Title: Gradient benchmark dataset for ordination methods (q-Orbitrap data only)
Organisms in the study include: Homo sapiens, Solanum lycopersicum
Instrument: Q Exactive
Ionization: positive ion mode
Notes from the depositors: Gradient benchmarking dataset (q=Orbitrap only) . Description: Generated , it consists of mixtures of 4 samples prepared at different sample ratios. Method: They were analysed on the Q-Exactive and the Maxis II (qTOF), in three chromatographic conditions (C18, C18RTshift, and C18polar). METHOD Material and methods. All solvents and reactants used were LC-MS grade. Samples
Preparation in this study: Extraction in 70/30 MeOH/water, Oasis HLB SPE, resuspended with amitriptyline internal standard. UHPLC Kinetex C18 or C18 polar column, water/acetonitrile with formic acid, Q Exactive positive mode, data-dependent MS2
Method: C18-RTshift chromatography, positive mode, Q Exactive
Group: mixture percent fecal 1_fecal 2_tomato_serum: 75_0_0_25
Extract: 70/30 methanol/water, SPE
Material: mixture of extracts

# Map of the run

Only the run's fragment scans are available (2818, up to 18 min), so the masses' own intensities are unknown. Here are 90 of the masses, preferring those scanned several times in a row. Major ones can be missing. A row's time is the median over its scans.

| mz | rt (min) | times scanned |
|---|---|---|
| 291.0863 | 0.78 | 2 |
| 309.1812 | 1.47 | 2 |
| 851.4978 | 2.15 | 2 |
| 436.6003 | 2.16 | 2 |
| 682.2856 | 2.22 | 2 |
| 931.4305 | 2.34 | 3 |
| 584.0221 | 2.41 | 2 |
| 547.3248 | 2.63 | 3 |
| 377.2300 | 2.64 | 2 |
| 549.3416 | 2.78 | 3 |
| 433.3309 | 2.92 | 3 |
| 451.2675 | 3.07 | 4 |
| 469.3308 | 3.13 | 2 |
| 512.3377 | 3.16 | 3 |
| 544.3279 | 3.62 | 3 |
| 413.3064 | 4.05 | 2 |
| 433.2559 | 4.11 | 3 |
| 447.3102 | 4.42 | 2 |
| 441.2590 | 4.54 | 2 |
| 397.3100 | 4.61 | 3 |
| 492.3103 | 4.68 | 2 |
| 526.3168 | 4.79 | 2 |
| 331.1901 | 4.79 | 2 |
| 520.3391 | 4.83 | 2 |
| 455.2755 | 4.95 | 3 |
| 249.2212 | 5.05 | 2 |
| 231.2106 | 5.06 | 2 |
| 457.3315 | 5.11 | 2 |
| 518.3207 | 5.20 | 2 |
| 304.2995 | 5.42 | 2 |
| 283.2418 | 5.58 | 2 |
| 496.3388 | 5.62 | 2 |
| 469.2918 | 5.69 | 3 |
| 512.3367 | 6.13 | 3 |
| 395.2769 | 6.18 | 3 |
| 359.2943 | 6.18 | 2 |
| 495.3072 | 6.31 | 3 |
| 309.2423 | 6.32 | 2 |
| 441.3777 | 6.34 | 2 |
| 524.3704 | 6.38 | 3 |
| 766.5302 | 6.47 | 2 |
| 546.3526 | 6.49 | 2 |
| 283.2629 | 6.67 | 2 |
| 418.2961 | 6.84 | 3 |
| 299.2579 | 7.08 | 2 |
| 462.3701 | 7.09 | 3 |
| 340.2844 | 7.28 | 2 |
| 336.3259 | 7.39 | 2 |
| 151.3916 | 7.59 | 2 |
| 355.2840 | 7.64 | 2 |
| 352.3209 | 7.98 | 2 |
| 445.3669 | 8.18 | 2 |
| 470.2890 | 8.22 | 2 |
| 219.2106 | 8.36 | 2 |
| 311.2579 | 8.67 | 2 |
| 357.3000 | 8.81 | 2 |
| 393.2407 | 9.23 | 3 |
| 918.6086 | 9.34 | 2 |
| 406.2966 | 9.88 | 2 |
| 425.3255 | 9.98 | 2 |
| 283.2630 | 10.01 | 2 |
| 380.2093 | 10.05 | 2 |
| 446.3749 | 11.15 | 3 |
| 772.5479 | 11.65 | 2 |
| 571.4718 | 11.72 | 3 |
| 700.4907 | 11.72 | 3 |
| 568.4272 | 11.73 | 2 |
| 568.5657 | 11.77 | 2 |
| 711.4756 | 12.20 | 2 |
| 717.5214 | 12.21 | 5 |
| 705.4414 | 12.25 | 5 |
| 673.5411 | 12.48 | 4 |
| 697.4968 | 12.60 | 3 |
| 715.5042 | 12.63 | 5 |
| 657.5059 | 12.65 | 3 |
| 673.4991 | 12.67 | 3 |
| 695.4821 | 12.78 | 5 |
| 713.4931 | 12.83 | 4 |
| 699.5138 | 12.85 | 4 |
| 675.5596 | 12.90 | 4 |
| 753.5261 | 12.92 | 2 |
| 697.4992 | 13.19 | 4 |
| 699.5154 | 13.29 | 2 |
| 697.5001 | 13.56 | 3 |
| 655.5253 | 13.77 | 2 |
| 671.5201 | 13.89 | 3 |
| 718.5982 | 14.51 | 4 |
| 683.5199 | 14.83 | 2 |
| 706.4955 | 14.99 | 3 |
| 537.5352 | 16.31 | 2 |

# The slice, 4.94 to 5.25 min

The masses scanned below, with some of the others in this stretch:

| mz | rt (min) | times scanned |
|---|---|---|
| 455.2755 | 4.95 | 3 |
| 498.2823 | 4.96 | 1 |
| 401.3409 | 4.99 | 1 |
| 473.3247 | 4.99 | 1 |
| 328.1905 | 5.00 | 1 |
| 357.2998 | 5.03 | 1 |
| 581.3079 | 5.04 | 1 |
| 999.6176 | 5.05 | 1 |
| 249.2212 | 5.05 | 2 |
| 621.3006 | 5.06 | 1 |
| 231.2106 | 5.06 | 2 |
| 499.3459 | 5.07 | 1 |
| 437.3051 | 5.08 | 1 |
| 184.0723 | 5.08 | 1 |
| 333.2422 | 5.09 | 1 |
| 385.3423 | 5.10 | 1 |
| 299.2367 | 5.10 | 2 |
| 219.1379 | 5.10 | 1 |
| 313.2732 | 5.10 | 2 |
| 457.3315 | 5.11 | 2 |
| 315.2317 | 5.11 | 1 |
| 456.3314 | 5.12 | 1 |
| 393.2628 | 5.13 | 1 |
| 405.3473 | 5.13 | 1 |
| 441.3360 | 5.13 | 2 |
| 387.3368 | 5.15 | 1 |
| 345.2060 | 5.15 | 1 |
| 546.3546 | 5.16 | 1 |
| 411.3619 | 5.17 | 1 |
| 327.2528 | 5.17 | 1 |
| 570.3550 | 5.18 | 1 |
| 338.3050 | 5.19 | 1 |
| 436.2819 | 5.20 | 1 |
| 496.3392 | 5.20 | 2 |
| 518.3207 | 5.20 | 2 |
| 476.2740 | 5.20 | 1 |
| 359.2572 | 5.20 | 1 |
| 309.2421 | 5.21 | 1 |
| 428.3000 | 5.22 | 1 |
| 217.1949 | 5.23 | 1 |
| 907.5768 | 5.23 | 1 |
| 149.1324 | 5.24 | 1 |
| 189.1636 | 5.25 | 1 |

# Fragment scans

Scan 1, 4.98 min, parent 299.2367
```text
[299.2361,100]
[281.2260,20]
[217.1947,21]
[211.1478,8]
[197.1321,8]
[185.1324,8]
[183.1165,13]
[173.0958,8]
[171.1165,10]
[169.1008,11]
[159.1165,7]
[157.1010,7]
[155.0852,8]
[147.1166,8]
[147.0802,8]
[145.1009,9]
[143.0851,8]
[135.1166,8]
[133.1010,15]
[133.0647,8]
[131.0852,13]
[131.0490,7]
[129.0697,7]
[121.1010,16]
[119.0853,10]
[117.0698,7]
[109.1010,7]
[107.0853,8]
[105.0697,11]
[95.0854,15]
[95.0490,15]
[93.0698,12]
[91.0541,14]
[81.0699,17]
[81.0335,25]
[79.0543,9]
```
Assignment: Ion formula C21H31O+; adduct and structure open.
Annotated peaks:
- 299.2361 precursor
- 281.2260 C21H29+ loss of H2O
- 217.1947 C16H25+ loss of C5H6O
- 211.1478 C16H19+ loss of C5H12O
- 197.1321 C15H17+
- 185.1324 C14H17+
- 183.1165 C14H15+
- 173.0958 C12H13O+
- 171.1165 C13H15+
- 169.1008 C13H13+
- 159.1165 C12H15+
- 157.1010 C12H13+
- 155.0852 C12H11+
- 147.1166 C11H15+
- 147.0802 C10H11O+
- 145.1009 C11H13+
- 143.0851 C11H11+
- 133.0647 C9H9O+
- 131.0852 C10H11+
- 131.0490 C9H7O+
- 129.0697 C10H9+
- 119.0853 C9H11+
- 117.0698 C9H9+
- 109.1010 C8H13+
- 107.0853 C8H11+
- 105.0697 C8H9+
- 95.0854 C7H11+
- 95.0490 C6H7O+
- 93.0698 C7H9+
- 91.0541 C7H7+
- 81.0699 C6H9+
- 81.0335 C5H5O+
- 79.0543 C6H7+

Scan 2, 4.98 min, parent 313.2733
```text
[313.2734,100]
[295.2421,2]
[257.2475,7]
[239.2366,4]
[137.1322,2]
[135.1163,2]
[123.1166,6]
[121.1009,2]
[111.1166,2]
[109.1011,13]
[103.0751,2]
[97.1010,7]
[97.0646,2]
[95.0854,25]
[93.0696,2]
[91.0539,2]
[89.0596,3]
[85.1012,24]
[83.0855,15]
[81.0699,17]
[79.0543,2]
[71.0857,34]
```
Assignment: Ion formula C19H37O3+; adduct and structure open. Class: Glycerolipids. May be an in-source fragment.
Annotated peaks:
- 313.2734 precursor
- 257.2475 C16H33O2+ loss of C3H4O
- 239.2366 C16H31O+ loss of C3H6O2
- 137.1322 C10H17+
- 111.1166 C8H15+
- 109.1011 C8H13+
- 103.0751 C5H11O2+
- 97.1010 C7H13+
- 97.0646 C6H9O+
- 95.0854 C7H11+
- 93.0696 C7H9+
- 91.0539 C7H7+
- 85.1012 C6H13+
- 83.0855 C6H11+
- 81.0699 C6H9+
- 79.0543 C6H7+
- 71.0857 C5H11+

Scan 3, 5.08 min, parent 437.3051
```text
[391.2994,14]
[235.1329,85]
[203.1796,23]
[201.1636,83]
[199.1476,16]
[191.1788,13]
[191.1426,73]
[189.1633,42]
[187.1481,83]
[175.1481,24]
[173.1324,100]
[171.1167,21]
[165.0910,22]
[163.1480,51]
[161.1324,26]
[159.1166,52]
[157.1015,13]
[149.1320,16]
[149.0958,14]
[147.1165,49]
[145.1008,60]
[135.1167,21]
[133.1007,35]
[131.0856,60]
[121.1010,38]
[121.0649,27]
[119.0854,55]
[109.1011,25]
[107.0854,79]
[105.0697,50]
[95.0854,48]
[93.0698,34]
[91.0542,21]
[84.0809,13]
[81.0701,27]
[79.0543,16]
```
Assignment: Neutral losses: CH2O2 to 391.2994. By mass alone: 173.1324 C13H17+, 171.1167 C13H15+, 165.0910 C10H13O2+, 163.1480 C12H19+, 161.1324 C12H17+, 159.1166 C12H15+, 157.1015 C12H13+, 149.1320 C11H17+, 149.0958 C10H13O+, 147.1165 C11H15+, 145.1008 C11H13+, 131.0856 C10H11+, 121.0649 C8H9O+, 119.0854 C9H11+, 109.1011 C8H13+, 107.0854 C8H11+, 105.0697 C8H9+, 95.0854 C7H11+, 93.0698 C7H9+, 91.0542 C7H7+, 84.0809 C5H10N+, 81.0701 C6H9+, 79.0543 C6H7+. Commonly read as 91.0542 (benzyl or tropylium), though other structures fit. No confident formula. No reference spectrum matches.

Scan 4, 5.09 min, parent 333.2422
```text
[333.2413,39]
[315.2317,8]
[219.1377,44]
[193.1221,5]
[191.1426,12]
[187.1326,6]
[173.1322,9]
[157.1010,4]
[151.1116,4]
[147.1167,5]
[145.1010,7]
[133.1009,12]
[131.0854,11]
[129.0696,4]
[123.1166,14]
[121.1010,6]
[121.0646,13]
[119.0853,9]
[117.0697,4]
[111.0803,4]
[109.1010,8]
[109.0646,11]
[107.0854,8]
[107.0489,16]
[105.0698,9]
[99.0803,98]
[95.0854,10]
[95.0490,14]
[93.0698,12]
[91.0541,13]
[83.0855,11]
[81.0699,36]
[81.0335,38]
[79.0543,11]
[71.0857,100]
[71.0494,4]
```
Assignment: Ion formula C21H33O3+; adduct and structure open.
Annotated peaks:
- 333.2413 precursor
- 315.2317 C21H31O2+ loss of H2O
- 219.1377 C14H19O2+
- 193.1221 C12H17O2+
- 191.1426 C13H19O+
- 187.1326 C10H19O3+
- 173.1322 C13H17+
- 157.1010 C12H13+
- 151.1116 C10H15O+
- 147.1167 C11H15+
- 145.1010 C11H13+
- 131.0854 C10H11+
- 129.0696 C10H9+
- 121.0646 C8H9O+
- 119.0853 C9H11+
- 117.0697 C9H9+
- 111.0803 C7H11O+
- 109.1010 C8H13+
- 109.0646 C7H9O+
- 107.0854 C8H11+
- 107.0489 C7H7O+
- 105.0698 C8H9+
- 99.0803 C6H11O+
- 95.0854 C7H11+
- 95.0490 C6H7O+
- 93.0698 C7H9+
- 91.0541 C7H7+
- 83.0855 C6H11+
- 81.0699 C6H9+
- 81.0335 C5H5O+
- 79.0543 C6H7+
- 71.0857 C5H11+
- 71.0494 C4H7O+

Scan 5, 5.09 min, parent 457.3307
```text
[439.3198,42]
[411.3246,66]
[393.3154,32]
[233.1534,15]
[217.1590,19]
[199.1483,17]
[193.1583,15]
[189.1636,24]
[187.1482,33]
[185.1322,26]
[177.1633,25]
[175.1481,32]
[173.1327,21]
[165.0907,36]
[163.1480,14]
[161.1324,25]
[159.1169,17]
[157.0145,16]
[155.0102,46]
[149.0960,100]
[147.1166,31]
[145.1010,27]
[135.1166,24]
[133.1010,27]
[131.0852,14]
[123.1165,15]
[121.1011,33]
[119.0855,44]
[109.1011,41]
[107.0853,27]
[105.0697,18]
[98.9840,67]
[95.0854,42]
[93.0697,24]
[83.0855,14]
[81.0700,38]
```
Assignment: Ion formula probably C29H45O4+.
Annotated peaks:
- 439.3198 C29H43O3+ loss of H2O
- 411.3246 C28H43O2+ loss of CH2O2
- 393.3154 C28H41O+ loss of CH2O2 + H2O
- 233.1534 C15H21O2+
- 217.1590 C15H21O+
- 199.1483 C15H19+
- 193.1583 C13H21O+
- 189.1636 C14H21+
- 187.1482 C14H19+
- 185.1322 C14H17+
- 177.1633 C13H21+
- 175.1481 C13H19+
- 173.1327 C13H17+
- 165.0907 C10H13O2+
- 163.1480 C12H19+
- 161.1324 C12H17+
- 159.1169 C12H15+
- 149.0960 C10H13O+
- 147.1166 C11H15+
- 145.1010 C11H13+
- 131.0852 C10H11+
- 119.0855 C9H11+
- 109.1011 C8H13+
- 107.0853 C8H11+
- 105.0697 C8H9+
- 95.0854 C7H11+
- 93.0697 C7H9+
- 83.0855 C6H11+
- 81.0700 C6H9+

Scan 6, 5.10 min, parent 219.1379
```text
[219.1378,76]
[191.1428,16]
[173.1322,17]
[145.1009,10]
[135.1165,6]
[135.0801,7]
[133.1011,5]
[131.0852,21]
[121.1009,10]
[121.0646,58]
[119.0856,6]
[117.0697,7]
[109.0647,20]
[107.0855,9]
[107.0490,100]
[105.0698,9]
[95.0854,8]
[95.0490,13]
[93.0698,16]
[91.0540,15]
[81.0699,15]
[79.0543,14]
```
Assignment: Ion formula C14H19O2+; adduct and structure open.
Annotated peaks:
- 219.1378 precursor
- 191.1428 C13H19O+ loss of CO
- 173.1322 C13H17+ loss of CH2O2
- 145.1009 C11H13+ loss of C3H6O2
- 135.0801 C9H11O+ loss of C5H8O
- 131.0852 C10H11+ loss of C4H8O2
- 121.0646 C8H9O+ loss of C6H10O
- 119.0856 C9H11+
- 117.0697 C9H9+
- 109.0647 C7H9O+
- 107.0855 C8H11+
- 107.0490 C7H7O+
- 105.0698 C8H9+
- 95.0854 C7H11+
- 95.0490 C6H7O+
- 93.0698 C7H9+
- 91.0540 C7H7+
- 81.0699 C6H9+
- 79.0543 C6H7+

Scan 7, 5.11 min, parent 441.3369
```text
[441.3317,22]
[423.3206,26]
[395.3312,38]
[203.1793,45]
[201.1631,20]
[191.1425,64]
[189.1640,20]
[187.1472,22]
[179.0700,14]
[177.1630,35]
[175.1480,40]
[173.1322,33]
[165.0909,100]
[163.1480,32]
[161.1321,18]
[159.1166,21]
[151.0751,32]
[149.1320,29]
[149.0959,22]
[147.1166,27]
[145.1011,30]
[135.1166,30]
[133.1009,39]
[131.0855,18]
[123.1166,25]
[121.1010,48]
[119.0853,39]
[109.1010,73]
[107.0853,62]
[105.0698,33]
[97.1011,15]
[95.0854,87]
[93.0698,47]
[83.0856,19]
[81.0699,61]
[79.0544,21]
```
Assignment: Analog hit: Obeticholic acid | CCC1C(O)C2C3CCC(C(C)CCC(=O)O)C3(C)CCC2C2(C)CCC(O)CC12 | [M+H-2H2O]+ | delta +56.0262 | +C3H4O. 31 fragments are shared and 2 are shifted. That gives C29H45O3+. The scaffold is a hypothesis.
Annotated peaks:
- 441.3317 precursor
- 203.1793 C15H23+
- 201.1631 C15H21+
- 191.1425 C13H19O+
- 189.1640 C14H21+
- 187.1472 C14H19+
- 177.1630 C13H21+
- 175.1480 C13H19+
- 173.1322 C13H17+
- 163.1480 C12H19+
- 161.1321 C12H17+
- 159.1166 C12H15+
- 149.1320 C11H17+
- 149.0959 C10H13O+
- 147.1166 C11H15+
- 145.1011 C11H13+
- 131.0855 C10H11+
- 119.0853 C9H11+
- 109.1010 C8H13+
- 107.0853 C8H11+
- 105.0698 C8H9+
- 97.1011 C7H13+
- 95.0854 C7H11+
- 93.0698 C7H9+
- 83.0856 C6H11+
- 81.0699 C6H9+
- 79.0544 C6H7+

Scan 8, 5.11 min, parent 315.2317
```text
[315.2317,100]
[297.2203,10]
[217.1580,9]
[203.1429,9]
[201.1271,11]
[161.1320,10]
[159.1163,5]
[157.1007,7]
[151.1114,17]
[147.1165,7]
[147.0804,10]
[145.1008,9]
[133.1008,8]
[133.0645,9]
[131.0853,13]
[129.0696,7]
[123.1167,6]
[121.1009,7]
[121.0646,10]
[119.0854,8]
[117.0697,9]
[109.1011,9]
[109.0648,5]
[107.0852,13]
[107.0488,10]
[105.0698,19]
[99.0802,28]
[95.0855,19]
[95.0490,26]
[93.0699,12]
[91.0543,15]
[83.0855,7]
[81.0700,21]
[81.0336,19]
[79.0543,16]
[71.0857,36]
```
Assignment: Ion formula C21H31O2+; adduct and structure open.
Annotated peaks:
- 315.2317 precursor
- 297.2203 C21H29O+ loss of H2O
- 217.1580 C15H21O+ loss of C6H10O
- 203.1429 C14H19O+
- 201.1271 C14H17O+
- 161.1320 C12H17+
- 159.1163 C12H15+
- 157.1007 C12H13+
- 151.1114 C10H15O+
- 147.1165 C11H15+
- 147.0804 C10H11O+
- 145.1008 C11H13+
- 133.0645 C9H9O+
- 131.0853 C10H11+
- 129.0696 C10H9+
- 121.0646 C8H9O+
- 119.0854 C9H11+
- 117.0697 C9H9+
- 109.1011 C8H13+
- 109.0648 C7H9O+
- 107.0852 C8H11+
- 107.0488 C7H7O+
- 105.0698 C8H9+
- 99.0802 C6H11O+
- 95.0855 C7H11+
- 95.0490 C6H7O+
- 93.0699 C7H9+
- 91.0543 C7H7+
- 83.0855 C6H11+
- 81.0700 C6H9+
- 81.0336 C5H5O+
- 79.0543 C6H7+
- 71.0857 C5H11+

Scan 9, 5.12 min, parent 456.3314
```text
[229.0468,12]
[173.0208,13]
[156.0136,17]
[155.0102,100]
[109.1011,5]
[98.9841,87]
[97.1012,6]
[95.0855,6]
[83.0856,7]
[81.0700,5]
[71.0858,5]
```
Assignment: By mass alone: 97.1012 C7H13+, 95.0855 C7H11+, 83.0856 C6H11+. No confident formula. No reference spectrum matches.

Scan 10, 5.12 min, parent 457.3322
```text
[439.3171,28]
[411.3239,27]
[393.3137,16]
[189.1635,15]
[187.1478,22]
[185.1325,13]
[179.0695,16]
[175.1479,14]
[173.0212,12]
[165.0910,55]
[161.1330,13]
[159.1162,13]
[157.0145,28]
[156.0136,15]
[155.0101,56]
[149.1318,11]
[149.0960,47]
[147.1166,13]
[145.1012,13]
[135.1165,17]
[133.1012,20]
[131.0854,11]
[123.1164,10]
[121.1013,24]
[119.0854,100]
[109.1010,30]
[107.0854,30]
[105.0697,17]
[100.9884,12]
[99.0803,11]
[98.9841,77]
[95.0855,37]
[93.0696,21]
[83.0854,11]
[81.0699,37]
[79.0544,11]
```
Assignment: Ion formula C29H45O4+; adduct and structure open. Class: Prenol lipids. A better scan would help confirm this.
Annotated peaks:
- 393.3137 C28H41O+ loss of CH2O2 + H2O
- 189.1635 C14H21+
- 187.1478 C14H19+
- 185.1325 C14H17+
- 179.0695 C10H11O3+
- 175.1479 C13H19+
- 165.0910 C10H13O2+
- 161.1330 C12H17+
- 159.1162 C12H15+
- 149.1318 C11H17+
- 149.0960 C10H13O+
- 147.1166 C11H15+
- 145.1012 C11H13+
- 131.0854 C10H11+
- 119.0854 C9H11+
- 109.1010 C8H13+
- 107.0854 C8H11+
- 105.0697 C8H9+
- 99.0803 C6H11O+
- 95.0855 C7H11+
- 93.0696 C7H9+
- 83.0854 C6H11+
- 81.0699 C6H9+
- 79.0544 C6H7+
Possible structures for C29H44O4 [M+H]+ (probability):
- CC(=CCCC(C)=CCCC1(C)CCc2c(C)c(O)c(C)c(C)c2O1)CCC=C(CO)CO 12%
- CC(=CCCC1(C)CCc2c(C)c(O)c(C)c(C)c2O1)CCC=C(C)CCCC(C)C(=O)O (in silico) 4%
- not listed 84%

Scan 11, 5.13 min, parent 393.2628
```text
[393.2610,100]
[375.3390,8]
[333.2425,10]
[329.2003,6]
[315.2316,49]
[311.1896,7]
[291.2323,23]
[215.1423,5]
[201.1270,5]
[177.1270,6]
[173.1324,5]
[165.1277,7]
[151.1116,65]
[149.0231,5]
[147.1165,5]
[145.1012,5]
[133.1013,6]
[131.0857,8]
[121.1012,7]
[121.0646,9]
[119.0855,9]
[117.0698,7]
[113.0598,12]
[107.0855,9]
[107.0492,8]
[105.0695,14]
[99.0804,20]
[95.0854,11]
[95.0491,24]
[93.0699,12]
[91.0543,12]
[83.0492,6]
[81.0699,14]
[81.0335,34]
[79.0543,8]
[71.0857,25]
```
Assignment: Neutral losses: C2H4O2 to 333.2425. Formula candidates: C23H37O5+ 0.82. Under C23H37O5+: assigned ions: 333.2425 C21H33O3+, 315.2316 C21H31O2+, 291.2323 C19H31O2+, 215.1423 C15H19O+, 201.1270 C14H17O+, 177.1270 C12H17O+, 173.1324 C13H17+, 165.1277 C11H17O+, 151.1116 C10H15O+, 149.0231 C8H5O3+, 147.1165 C11H15+, 145.1012 C11H13+, 131.0857 C10H11+, 121.0646 C8H9O+, 119.0855 C9H11+, 117.0698 C9H9+, 113.0598 C6H9O2+, 107.0855 C8H11+, 107.0492 C7H7O+, 105.0695 C8H9+, 99.0804 C6H11O+, 95.0854 C7H11+, 95.0491 C6H7O+, 93.0699 C7H9+, 91.0543 C7H7+, 83.0492 C5H7O+, 81.0699 C6H9+, 81.0335 C5H5O+, 79.0543 C6H7+, 71.0857 C5H11+. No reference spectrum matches.

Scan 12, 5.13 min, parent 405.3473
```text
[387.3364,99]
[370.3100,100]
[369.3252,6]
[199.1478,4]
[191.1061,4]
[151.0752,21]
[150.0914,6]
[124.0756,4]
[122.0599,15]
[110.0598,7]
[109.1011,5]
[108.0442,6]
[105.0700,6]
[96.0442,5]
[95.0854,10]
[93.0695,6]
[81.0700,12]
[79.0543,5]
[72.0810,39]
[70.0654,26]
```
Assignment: Ion formula C25H45N2O2+; adduct and structure open.
Annotated peaks:
- 387.3364 C25H43N2O+ loss of H2O
- 370.3100 C25H40NO+ loss of H2O + NH3
- 369.3252 C25H41N2+ loss of 2 H2O
- 199.1478 C15H19+
- 191.1061 C12H15O2+
- 151.0752 C9H11O2+
- 150.0914 C9H12NO+
- 124.0756 C7H10NO+
- 122.0599 C7H8NO+
- 110.0598 C6H8NO+
- 109.1011 C8H13+
- 108.0442 C6H6NO+
- 105.0700 C8H9+
- 96.0442 C5H6NO+
- 95.0854 C7H11+
- 93.0695 C7H9+
- 81.0700 C6H9+
- 79.0543 C6H7+
- 72.0810 C4H10N+
- 70.0654 C4H8N+

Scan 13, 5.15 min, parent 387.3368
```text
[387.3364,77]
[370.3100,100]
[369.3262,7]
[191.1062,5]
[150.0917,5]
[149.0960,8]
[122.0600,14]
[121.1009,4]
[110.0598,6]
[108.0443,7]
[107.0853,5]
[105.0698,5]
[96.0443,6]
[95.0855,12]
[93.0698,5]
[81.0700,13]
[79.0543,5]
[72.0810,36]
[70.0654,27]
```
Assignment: Ion formula C25H43N2O+; adduct and structure open.
Annotated peaks:
- 387.3364 precursor
- 370.3100 C25H40NO+ loss of NH3
- 369.3262 C25H41N2+ loss of H2O
- 150.0917 C9H12NO+
- 149.0960 C10H13O+
- 122.0600 C7H8NO+
- 110.0598 C6H8NO+
- 108.0443 C6H6NO+
- 107.0853 C8H11+
- 105.0698 C8H9+
- 96.0443 C5H6NO+
- 95.0855 C7H11+
- 93.0698 C7H9+
- 81.0700 C6H9+
- 79.0543 C6H7+
- 72.0810 C4H10N+
- 70.0654 C4H8N+

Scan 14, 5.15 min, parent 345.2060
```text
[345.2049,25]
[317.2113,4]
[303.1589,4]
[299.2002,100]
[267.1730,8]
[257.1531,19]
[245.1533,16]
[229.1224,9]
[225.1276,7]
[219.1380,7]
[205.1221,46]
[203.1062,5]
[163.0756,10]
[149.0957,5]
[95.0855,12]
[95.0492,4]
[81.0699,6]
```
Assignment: Ion C21H29O4+, likely [M+H]+ of C21H28O4; structure open.
Annotated peaks:
- 345.2049 precursor
- 317.2113 C20H29O3+ loss of CO
- 303.1589 C18H23O4+ loss of C3H6
- 299.2002 C20H27O2+ loss of CH2O2
- 257.1531 C17H21O2+ loss of C4H8O2
- 245.1533 C16H21O2+
- 229.1224 C15H17O2+
- 225.1276 C16H17O+
- 219.1380 C14H19O2+
- 205.1221 C13H17O2+
- 203.1062 C13H15O2+
- 163.0756 C10H11O2+
- 149.0957 C10H13O+
- 95.0855 C7H11+
- 95.0492 C6H7O+
- 81.0699 C6H9+

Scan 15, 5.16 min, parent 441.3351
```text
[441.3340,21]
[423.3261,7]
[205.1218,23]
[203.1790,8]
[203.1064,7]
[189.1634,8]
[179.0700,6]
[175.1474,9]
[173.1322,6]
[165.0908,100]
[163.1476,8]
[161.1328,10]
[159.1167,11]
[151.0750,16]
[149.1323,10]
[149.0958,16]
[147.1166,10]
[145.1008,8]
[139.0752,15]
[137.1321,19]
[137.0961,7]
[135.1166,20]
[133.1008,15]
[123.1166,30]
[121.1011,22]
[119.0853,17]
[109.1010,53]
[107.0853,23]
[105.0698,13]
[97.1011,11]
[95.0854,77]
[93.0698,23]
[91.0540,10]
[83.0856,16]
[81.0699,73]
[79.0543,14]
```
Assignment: Ion C29H45O3+, likely [M+H]+ of C29H44O3; structure open. Class: Prenol lipids.
Annotated peaks:
- 441.3340 precursor
- 423.3261 C29H43O2+ loss of H2O
- 205.1218 C13H17O2+
- 203.1790 C15H23+
- 203.1064 C13H15O2+
- 189.1634 C14H21+
- 179.0700 C10H11O3+
- 175.1474 C13H19+
- 173.1322 C13H17+
- 165.0908 C10H13O2+
- 163.1476 C12H19+
- 161.1328 C12H17+
- 159.1167 C12H15+
- 151.0750 C9H11O2+
- 149.1323 C11H17+
- 149.0958 C10H13O+
- 147.1166 C11H15+
- 145.1008 C11H13+
- 139.0752 C8H11O2+
- 137.1321 C10H17+
- 137.0961 C9H13O+
- 119.0853 C9H11+
- 109.1010 C8H13+
- 107.0853 C8H11+
- 105.0698 C8H9+
- 97.1011 C7H13+
- 95.0854 C7H11+
- 93.0698 C7H9+
- 91.0540 C7H7+
- 83.0856 C6H11+
- 81.0699 C6H9+
- 79.0543 C6H7+
Possible structures for C29H44O3 [M+H]+ (probability):
- Vatiquinone, CC(C)=CCCC(C)=CCCC(C)=CCCC(C)(O)CCC1=C(C)C(=O)C(C)=C(C)C1=O 23%
- 13'-hydroxy-alpha-tocotrienol, CC(=CCCC(C)=CCCC(C)=CCCC1(C)CCc2c(C)c(O)c(C)c(C)c2O1)CO 13%
- CC(C)=CCCC(C)=CCCC(C)=CCCC1(C)CCc2c(CO)c(O)c(C)c(C)c2O1 6%
- not listed 58%

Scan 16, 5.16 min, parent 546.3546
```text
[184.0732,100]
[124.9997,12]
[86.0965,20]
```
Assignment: Level 3: LPC 20:3 | C28H52NO7P | [M+H]+.
Annotated peaks:
- 184.0732 C5H15NO4P+
- 124.9997 C2H6O4P+
- 86.0965 C5H12N+

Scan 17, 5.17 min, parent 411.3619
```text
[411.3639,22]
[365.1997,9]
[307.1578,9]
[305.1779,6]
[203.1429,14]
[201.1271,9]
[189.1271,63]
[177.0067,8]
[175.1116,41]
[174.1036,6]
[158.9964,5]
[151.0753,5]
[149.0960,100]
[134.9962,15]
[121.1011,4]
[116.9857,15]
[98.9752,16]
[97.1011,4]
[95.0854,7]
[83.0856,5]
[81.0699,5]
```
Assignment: Ion C29H47O+, likely [M+H]+ of C29H46O; structure open. Class: Prenol lipids. A better scan would help confirm this.
Annotated peaks:
- 411.3639 precursor
- 203.1429 C14H19O+
- 201.1271 C14H17O+
- 189.1271 C13H17O+
- 175.1116 C12H15O+
- 149.0960 C10H13O+
- 97.1011 C7H13+
- 95.0854 C7H11+
- 83.0856 C6H11+
- 81.0699 C6H9+
Possible structures (probability):
- CC(C)=CCCC(C)CCCC(C)=CCCC1(C)CCc2cc(C)c(C)c(C)c2O1 as [M+H]+ 7%
- CC(C)=CCCC(C)CCCC(C)CCCC1(C)CCc2c(C)c(O)c(C)c(C)c2O1 as [M+H-H2O]+ 4%
- not listed 89%

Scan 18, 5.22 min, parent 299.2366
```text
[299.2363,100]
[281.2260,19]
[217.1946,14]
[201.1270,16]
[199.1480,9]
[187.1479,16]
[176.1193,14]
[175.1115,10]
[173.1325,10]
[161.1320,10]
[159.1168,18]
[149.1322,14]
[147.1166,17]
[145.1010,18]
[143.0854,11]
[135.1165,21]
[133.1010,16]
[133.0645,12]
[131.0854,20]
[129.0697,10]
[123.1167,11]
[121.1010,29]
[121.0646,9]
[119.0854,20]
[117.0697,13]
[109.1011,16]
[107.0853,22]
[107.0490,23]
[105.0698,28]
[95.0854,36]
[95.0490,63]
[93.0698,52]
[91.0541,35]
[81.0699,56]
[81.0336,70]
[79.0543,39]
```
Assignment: Ion formula C21H31O+; adduct and structure open.
Annotated peaks:
- 299.2363 precursor
- 281.2260 C21H29+ loss of H2O
- 217.1946 C16H25+ loss of C5H6O
- 201.1270 C14H17O+ loss of C7H14
- 199.1480 C15H19+
- 187.1479 C14H19+
- 176.1193 C12H16O+•
- 175.1115 C12H15O+
- 173.1325 C13H17+
- 161.1320 C12H17+
- 159.1168 C12H15+
- 149.1322 C11H17+
- 147.1166 C11H15+
- 145.1010 C11H13+
- 143.0854 C11H11+
- 133.0645 C9H9O+
- 131.0854 C10H11+
- 129.0697 C10H9+
- 121.0646 C8H9O+
- 119.0854 C9H11+
- 117.0697 C9H9+
- 109.1011 C8H13+
- 107.0853 C8H11+
- 107.0490 C7H7O+
- 105.0698 C8H9+
- 95.0854 C7H11+
- 95.0490 C6H7O+
- 93.0698 C7H9+
- 91.0541 C7H7+
- 81.0699 C6H9+
- 81.0336 C5H5O+
- 79.0543 C6H7+

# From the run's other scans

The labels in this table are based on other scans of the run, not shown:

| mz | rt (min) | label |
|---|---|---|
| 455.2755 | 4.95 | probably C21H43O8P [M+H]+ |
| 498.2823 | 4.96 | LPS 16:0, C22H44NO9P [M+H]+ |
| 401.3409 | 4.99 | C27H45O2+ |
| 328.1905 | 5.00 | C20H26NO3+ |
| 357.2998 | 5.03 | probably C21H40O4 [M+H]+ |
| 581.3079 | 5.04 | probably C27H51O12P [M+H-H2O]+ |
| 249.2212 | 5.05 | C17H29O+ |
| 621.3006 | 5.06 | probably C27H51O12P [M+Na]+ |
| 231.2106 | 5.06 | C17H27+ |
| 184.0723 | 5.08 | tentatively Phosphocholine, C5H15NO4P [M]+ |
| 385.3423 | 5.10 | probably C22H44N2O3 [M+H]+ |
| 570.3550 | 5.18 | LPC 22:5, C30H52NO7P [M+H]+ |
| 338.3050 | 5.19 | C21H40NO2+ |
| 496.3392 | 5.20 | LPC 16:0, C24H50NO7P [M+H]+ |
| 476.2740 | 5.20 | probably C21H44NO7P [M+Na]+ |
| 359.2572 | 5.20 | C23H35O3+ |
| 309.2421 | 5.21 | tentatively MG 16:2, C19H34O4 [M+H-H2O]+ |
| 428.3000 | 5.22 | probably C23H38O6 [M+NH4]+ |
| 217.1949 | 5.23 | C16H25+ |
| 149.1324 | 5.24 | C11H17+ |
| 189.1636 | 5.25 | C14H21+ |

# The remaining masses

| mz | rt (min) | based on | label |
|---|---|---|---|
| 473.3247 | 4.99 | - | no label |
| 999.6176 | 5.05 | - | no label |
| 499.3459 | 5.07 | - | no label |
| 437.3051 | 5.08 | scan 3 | no label |
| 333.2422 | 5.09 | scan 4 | C21H33O3+ |
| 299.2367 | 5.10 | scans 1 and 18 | C21H31O+ |
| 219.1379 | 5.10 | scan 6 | C14H19O2+ |
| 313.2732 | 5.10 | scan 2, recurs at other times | C19H37O3+ (perhaps background, or a peak's tail) |
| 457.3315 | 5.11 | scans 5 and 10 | tentatively C29H45O4+ |
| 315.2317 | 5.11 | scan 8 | C21H31O2+ |
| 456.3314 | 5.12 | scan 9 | no label |
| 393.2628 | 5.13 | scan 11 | no label |
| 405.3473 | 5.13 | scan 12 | C25H45N2O2+ |
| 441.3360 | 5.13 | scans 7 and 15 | probably C29H44O3 [M+H]+ |
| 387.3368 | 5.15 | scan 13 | C25H43N2O+ |
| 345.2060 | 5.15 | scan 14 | probably C21H28O4 [M+H]+ |
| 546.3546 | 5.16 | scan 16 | LPC 20:3, C28H52NO7P [M+H]+ |
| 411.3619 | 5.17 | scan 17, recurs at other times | probably C29H46O [M+H]+ (perhaps background, or a peak's tail) |
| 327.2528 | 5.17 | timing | probably [M+H]+ of the molecule that gives 309.2421 (tentatively MG 16:2) |
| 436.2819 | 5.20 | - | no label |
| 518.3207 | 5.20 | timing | probably [M+Na]+ of the molecule that gives 496.3392 (LPC 16:0) |
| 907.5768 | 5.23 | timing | probably [2M+H]+ of the molecule that gives 476.2740 (C21H44NO7P) |

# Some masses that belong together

- At 5.20 min, 2 masses probably come from one molecule, LPC 16:0 (C24H50NO7P): 496.3392 [M+H]+ and 518.3207 [M+Na]+.
- At 5.20 min, 2 masses probably come from one molecule, C21H44NO7P: 476.2740 [M+Na]+ and 907.5768 [2M+H]+.
- At 5.21 min, 2 masses probably come from one molecule, tentatively MG 16:2 (C19H34O4): 309.2421 [M+H-H2O]+ and 327.2528 [M+H]+.